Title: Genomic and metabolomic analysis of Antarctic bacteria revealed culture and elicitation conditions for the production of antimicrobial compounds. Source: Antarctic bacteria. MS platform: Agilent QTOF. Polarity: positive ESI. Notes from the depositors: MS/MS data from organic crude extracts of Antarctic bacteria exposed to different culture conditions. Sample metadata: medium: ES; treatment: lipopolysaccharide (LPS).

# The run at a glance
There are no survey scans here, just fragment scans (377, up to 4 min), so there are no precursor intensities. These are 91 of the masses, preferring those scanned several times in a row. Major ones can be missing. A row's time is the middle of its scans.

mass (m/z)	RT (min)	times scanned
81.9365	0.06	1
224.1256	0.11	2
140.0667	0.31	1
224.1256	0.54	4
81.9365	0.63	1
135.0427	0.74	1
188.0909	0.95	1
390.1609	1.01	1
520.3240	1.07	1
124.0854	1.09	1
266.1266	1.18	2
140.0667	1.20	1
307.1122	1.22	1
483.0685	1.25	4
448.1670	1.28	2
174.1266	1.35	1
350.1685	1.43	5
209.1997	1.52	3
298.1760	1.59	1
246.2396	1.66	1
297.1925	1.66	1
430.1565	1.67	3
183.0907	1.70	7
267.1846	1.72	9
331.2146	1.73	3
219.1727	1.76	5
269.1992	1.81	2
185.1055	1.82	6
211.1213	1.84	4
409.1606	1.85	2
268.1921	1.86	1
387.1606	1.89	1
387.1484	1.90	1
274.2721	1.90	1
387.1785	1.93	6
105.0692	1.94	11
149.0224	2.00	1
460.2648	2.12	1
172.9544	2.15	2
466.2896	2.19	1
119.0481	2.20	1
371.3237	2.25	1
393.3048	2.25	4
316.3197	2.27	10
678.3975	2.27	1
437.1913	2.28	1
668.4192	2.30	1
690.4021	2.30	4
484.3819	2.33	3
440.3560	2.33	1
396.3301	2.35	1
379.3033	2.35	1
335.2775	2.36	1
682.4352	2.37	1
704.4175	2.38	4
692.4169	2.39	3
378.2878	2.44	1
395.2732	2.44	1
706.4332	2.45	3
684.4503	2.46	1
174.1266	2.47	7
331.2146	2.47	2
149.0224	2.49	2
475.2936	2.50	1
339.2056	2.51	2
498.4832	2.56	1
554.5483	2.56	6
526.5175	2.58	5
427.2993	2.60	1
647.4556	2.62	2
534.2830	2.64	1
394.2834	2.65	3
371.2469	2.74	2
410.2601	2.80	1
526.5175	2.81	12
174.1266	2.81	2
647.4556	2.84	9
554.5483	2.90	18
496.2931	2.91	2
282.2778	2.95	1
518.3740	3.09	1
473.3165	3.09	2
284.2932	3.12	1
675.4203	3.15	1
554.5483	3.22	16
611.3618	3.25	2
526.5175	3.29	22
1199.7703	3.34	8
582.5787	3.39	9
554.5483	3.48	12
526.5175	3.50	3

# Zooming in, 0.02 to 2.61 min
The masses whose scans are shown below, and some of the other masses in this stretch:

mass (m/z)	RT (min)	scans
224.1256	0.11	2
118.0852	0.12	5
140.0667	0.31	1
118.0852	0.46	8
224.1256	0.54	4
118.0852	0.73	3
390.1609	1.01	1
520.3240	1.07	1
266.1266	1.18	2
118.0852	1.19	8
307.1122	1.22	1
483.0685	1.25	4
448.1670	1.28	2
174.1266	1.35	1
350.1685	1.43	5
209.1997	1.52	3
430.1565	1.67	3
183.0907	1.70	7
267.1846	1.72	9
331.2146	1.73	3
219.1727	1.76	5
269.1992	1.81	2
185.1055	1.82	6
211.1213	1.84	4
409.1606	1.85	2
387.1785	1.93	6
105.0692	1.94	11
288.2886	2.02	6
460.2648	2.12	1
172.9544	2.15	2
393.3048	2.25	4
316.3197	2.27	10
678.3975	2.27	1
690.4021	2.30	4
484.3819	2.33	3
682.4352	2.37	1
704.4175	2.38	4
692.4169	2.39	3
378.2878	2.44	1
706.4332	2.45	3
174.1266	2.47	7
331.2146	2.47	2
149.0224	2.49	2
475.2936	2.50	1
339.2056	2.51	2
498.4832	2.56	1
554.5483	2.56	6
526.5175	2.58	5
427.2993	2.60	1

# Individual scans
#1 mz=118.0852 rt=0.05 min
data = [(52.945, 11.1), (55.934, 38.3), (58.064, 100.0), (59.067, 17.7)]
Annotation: Ion formula C5H12NO2+; adduct and structure open. Estimated probability 0.93.
Assigned peaks:
58.064: C3H8N+

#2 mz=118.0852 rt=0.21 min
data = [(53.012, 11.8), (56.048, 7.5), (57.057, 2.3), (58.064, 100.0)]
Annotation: Ion formula C5H12NO2+; adduct and structure open. Estimated probability 0.99.
Assigned peaks:
58.064: C3H8N+
56.048: C3H6N+

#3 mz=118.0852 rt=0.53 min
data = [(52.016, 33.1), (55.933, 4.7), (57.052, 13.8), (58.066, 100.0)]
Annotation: Ion formula C5H12NO2+; adduct and structure open. Estimated probability 0.98.
Assigned peaks:
58.066: C3H8N+

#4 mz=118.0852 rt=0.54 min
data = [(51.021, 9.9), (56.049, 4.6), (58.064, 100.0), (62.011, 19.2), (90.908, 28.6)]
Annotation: Ion formula C5H12NO2+; adduct and structure open. Estimated probability 0.97.
Assigned peaks:
58.064: C3H8N+
56.049: C3H6N+

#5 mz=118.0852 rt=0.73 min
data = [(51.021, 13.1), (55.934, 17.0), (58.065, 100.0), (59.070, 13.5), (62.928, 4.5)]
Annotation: Ion formula C5H12NO2+; adduct and structure open. Estimated probability 0.96.
Assigned peaks:
58.065: C3H8N+
51.021: C4H3+

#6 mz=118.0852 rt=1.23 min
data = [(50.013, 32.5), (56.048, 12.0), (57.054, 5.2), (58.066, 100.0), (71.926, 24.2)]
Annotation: Ion formula C5H12NO2+; adduct and structure open. Estimated probability 0.98.
Assigned peaks:
58.066: C3H8N+
56.048: C3H6N+

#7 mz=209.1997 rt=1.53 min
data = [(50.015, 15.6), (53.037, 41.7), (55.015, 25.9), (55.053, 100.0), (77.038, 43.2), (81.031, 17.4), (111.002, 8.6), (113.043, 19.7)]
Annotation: Ion formula C13H25N2+; adduct and structure open. Estimated probability 0.98.
Assigned peaks:
77.038: C6H5+
55.053: C4H7+
53.037: C4H5+
Chance of each structure for C13H24N2 [M+H]+:
N,N'-dicyclohexylmethanimidamide, C(=NC1CCCCC1)NC1CCCCC1 0.13
other 0.87

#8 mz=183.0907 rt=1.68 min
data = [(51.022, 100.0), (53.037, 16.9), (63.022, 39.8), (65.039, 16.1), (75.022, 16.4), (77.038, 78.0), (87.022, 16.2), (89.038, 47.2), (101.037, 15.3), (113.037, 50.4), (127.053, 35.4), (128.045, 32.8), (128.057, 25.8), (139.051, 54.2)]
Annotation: C12H11N2+; most likely C12H10N2 as [M+H]+. No structure assigned. Estimated probability 0.96.
Assigned peaks:
127.053: C10H7+
113.037: C9H5+
101.037: C8H5+
89.038: C7H5+
77.038: C6H5+
65.039: C5H5+
63.022: C5H3+
53.037: C4H5+
51.022: C4H3+
Chance of each structure for C12H10N2 [M+H]+:
5,10-dihydrophenazine, c1ccc2c(c1)Nc1ccccc1N2 0.07
9H-carbazol-3-amine, Nc1ccc2[nH]c3ccccc3c2c1 0.05
other 0.88

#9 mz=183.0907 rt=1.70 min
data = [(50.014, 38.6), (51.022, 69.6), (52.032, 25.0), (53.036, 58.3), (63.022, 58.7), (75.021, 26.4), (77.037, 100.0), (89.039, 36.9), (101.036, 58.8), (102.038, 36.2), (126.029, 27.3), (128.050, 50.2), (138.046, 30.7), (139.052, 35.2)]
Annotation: C12H11N2+; most likely C12H10N2 as [M+H]+. No structure assigned. Estimated probability 0.96.
Assigned peaks:
128.050: C9H6N+
89.039: C7H5+
77.037: C6H5+
63.022: C5H3+
51.022: C4H3+
Chance of each structure for C12H10N2 [M+H]+:
5,10-dihydrophenazine, c1ccc2c(c1)Nc1ccccc1N2 0.07
9H-carbazol-3-amine, Nc1ccc2[nH]c3ccccc3c2c1 0.05
other 0.88

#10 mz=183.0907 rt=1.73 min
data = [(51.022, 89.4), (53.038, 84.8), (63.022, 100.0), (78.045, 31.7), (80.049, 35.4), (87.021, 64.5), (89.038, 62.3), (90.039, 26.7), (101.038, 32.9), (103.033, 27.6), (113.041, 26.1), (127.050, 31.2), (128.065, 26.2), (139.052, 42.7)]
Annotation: C12H11N2+; most likely C12H10N2 as [M+H]+. No structure assigned. Estimated probability 0.94.
Assigned peaks:
101.038: C8H5+
89.038: C7H5+
80.049: C5H6N+
63.022: C5H3+
53.038: C4H5+
51.022: C4H3+
Chance of each structure for C12H10N2 [M+H]+:
5,10-dihydrophenazine, c1ccc2c(c1)Nc1ccccc1N2 0.21
9H-carbazol-3-amine, Nc1ccc2[nH]c3ccccc3c2c1 0.07
other 0.72

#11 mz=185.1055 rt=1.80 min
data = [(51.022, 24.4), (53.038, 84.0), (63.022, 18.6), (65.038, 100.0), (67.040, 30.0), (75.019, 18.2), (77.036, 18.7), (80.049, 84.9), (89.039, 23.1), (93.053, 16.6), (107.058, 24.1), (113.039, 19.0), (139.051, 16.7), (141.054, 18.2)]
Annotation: C12H13N2+; most likely C12H12N2 as [M+H]+. No structure assigned. Estimated probability 0.97.
Assigned peaks:
113.039: C9H5+
89.039: C7H5+
80.049: C5H6N+
65.038: C5H5+
63.022: C5H3+
53.038: C4H5+
51.022: C4H3+
Chance of each structure for C12H12N2 [M+H]+:
N-Phenyl-1,4-benzenediamine, Nc1ccc(Nc2ccccc2)cc1 0.13
2-N-phenylbenzene-1,2-diamine, Nc1ccccc1Nc1ccccc1 0.07
other 0.80

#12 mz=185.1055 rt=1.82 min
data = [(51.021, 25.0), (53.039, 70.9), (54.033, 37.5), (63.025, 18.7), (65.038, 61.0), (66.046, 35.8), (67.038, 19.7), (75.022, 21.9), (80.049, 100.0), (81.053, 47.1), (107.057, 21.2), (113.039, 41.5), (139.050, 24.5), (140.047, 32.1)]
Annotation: C12H13N2+; most likely C12H12N2 as [M+H]+. No structure assigned. Estimated probability 0.96.
Assigned peaks:
140.047: C10H6N+
113.039: C9H5+
80.049: C5H6N+
65.038: C5H5+
54.033: C3H4N+
53.039: C4H5+

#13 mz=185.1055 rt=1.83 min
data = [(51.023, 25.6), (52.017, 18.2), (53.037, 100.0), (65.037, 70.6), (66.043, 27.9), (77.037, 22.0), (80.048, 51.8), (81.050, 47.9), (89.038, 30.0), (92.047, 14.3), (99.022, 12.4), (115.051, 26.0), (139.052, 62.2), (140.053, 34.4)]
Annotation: C12H13N2+; most likely C12H12N2 as [M+H]+. No structure assigned. Estimated probability 0.98.
Assigned peaks:
89.038: C7H5+
80.048: C5H6N+
77.037: C6H5+
65.037: C5H5+
53.037: C4H5+
52.017: C3H2N+
51.023: C4H3+

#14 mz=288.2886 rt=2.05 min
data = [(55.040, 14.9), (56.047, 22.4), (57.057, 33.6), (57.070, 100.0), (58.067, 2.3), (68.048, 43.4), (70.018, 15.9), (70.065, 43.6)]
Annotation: Ion formula C17H38NO2+; adduct and structure open. Estimated probability 0.94.
Assigned peaks:
70.065: C4H8N+
68.048: C4H6N+
57.070: C4H9+

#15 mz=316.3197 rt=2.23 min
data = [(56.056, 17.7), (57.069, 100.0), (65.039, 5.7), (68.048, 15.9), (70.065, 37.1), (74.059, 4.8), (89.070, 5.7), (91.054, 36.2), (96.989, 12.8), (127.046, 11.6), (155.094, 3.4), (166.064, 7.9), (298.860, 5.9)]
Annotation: Ion formula C19H42NO2+; adduct and structure open. Estimated probability 0.99.
Assigned peaks:
65.039: C5H5+
57.069: C4H9+

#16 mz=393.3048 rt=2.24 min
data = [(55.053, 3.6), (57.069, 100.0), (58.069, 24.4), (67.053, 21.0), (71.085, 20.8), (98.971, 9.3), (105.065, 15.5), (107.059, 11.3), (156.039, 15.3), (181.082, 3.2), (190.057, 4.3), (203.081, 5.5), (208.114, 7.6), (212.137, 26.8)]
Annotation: Ion formula C21H42N2NaO3+; adduct and structure open. This ion alone may not settle the call. Estimated probability 0.92.
Assigned peaks:
105.065: C3H9N2O2+
71.085: C5H11+
57.069: C4H9+

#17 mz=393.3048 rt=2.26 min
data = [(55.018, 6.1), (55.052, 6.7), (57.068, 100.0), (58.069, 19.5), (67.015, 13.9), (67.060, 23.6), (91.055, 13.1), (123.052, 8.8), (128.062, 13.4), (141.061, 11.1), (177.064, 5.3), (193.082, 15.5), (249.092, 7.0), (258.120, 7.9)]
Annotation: Ion formula C21H42N2NaO3+; adduct and structure open. This ion alone may not settle the call. Estimated probability 0.92.
Assigned peaks:
193.082: C9H14NaO3+
141.061: C4H10N2NaO2+
123.052: C4H8N2NaO+
91.055: C7H7+
67.015: C2H4NaO+
57.068: C4H9+
55.018: C3H3O+

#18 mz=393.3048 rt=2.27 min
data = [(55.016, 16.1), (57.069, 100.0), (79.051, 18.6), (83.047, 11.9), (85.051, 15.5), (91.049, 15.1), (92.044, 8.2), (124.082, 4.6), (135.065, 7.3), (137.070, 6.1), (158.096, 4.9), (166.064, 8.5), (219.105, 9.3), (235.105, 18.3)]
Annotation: Ion formula C21H42N2NaO3+; adduct and structure open. This ion alone may not settle the call. Estimated probability 0.93.
Assigned peaks:
158.096: C11H12N+
137.070: C7H9N2O+
91.049: C2H7N2O2+
57.069: C4H9+
55.016: CH4NaO+

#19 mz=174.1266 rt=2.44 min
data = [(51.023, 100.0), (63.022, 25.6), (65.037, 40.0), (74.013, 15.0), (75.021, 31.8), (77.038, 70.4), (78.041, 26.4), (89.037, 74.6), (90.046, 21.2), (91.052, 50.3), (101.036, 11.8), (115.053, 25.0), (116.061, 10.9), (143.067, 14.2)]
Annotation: Ion formula C12H16N+; adduct and structure open. Estimated probability 1.00.
Assigned peaks:
115.053: C9H7+
89.037: C7H5+
77.038: C6H5+
65.037: C5H5+
63.022: C5H3+
51.023: C4H3+

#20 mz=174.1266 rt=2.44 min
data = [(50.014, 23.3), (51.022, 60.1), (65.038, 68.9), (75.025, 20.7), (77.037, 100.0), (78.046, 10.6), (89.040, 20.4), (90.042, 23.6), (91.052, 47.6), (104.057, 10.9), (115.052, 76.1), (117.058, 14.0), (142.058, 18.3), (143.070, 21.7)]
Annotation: Ion formula C12H16N+; adduct and structure open. Estimated probability 1.00.
Assigned peaks:
91.052: C7H7+
89.040: C7H5+
77.037: C6H5+
65.038: C5H5+
51.022: C4H3+

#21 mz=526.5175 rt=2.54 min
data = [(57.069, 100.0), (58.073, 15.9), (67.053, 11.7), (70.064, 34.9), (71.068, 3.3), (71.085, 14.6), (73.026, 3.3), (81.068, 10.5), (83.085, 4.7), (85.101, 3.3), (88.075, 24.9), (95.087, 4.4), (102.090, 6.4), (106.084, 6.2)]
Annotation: Ion formula C33H68NO3+; adduct and structure open. Estimated probability 0.96.
Assigned peaks:
95.087: C7H11+
83.085: C6H11+
81.068: C6H9+
71.085: C5H11+
67.053: C5H7+
57.069: C4H9+

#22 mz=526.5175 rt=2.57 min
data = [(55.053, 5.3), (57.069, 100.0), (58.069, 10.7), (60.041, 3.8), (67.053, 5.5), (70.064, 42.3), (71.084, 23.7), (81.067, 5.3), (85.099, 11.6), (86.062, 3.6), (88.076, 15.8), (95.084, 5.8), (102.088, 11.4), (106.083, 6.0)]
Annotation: Ion formula C33H68NO3+; adduct and structure open. Estimated probability 0.96.
Assigned peaks:
95.084: C7H11+
71.084: C5H11+
67.053: C5H7+
57.069: C4H9+
55.053: C4H7+

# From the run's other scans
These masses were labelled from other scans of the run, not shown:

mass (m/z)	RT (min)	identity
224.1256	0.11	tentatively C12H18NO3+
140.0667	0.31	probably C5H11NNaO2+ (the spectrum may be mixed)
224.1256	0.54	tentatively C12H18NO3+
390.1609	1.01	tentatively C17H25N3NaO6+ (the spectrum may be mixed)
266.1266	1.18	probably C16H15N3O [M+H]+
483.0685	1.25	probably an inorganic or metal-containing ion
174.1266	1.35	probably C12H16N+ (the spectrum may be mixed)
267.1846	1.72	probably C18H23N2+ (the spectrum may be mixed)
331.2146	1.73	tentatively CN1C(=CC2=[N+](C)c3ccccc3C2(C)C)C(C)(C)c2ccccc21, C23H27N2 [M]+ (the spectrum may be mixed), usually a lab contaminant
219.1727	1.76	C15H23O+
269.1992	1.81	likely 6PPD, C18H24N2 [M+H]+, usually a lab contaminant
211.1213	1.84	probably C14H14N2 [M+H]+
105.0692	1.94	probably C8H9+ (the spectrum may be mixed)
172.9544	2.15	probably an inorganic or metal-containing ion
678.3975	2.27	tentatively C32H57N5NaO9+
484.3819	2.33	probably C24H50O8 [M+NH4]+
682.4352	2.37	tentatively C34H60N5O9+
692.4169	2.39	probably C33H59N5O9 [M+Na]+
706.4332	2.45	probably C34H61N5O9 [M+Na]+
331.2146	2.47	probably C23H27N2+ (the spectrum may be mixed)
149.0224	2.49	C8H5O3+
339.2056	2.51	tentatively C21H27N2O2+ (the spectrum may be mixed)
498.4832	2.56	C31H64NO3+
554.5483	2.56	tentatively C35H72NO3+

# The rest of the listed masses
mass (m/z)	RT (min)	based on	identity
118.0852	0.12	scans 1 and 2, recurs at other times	C5H12NO2+ (perhaps background, or a peak's tail)
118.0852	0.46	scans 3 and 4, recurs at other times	C5H12NO2+ (perhaps background, or a peak's tail)
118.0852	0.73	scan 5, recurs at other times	C5H12NO2+ (perhaps background, or a peak's tail)
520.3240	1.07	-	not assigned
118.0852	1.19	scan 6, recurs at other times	C5H12NO2+ (perhaps background, or a peak's tail)
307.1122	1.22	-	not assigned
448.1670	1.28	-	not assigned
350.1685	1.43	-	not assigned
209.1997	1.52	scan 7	C13H25N2+
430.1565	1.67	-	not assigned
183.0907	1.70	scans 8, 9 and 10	probably C12H10N2 [M+H]+
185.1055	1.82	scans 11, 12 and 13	probably C12H12N2 [M+H]+
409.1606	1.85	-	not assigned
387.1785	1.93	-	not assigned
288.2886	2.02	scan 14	C17H38NO2+
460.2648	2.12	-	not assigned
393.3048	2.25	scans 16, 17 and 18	probably C21H42N2NaO3+
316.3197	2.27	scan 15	C19H42NO2+
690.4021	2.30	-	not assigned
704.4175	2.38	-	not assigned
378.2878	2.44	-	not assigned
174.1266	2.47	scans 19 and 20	C12H16N+
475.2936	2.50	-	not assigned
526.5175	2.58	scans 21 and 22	C33H68NO3+
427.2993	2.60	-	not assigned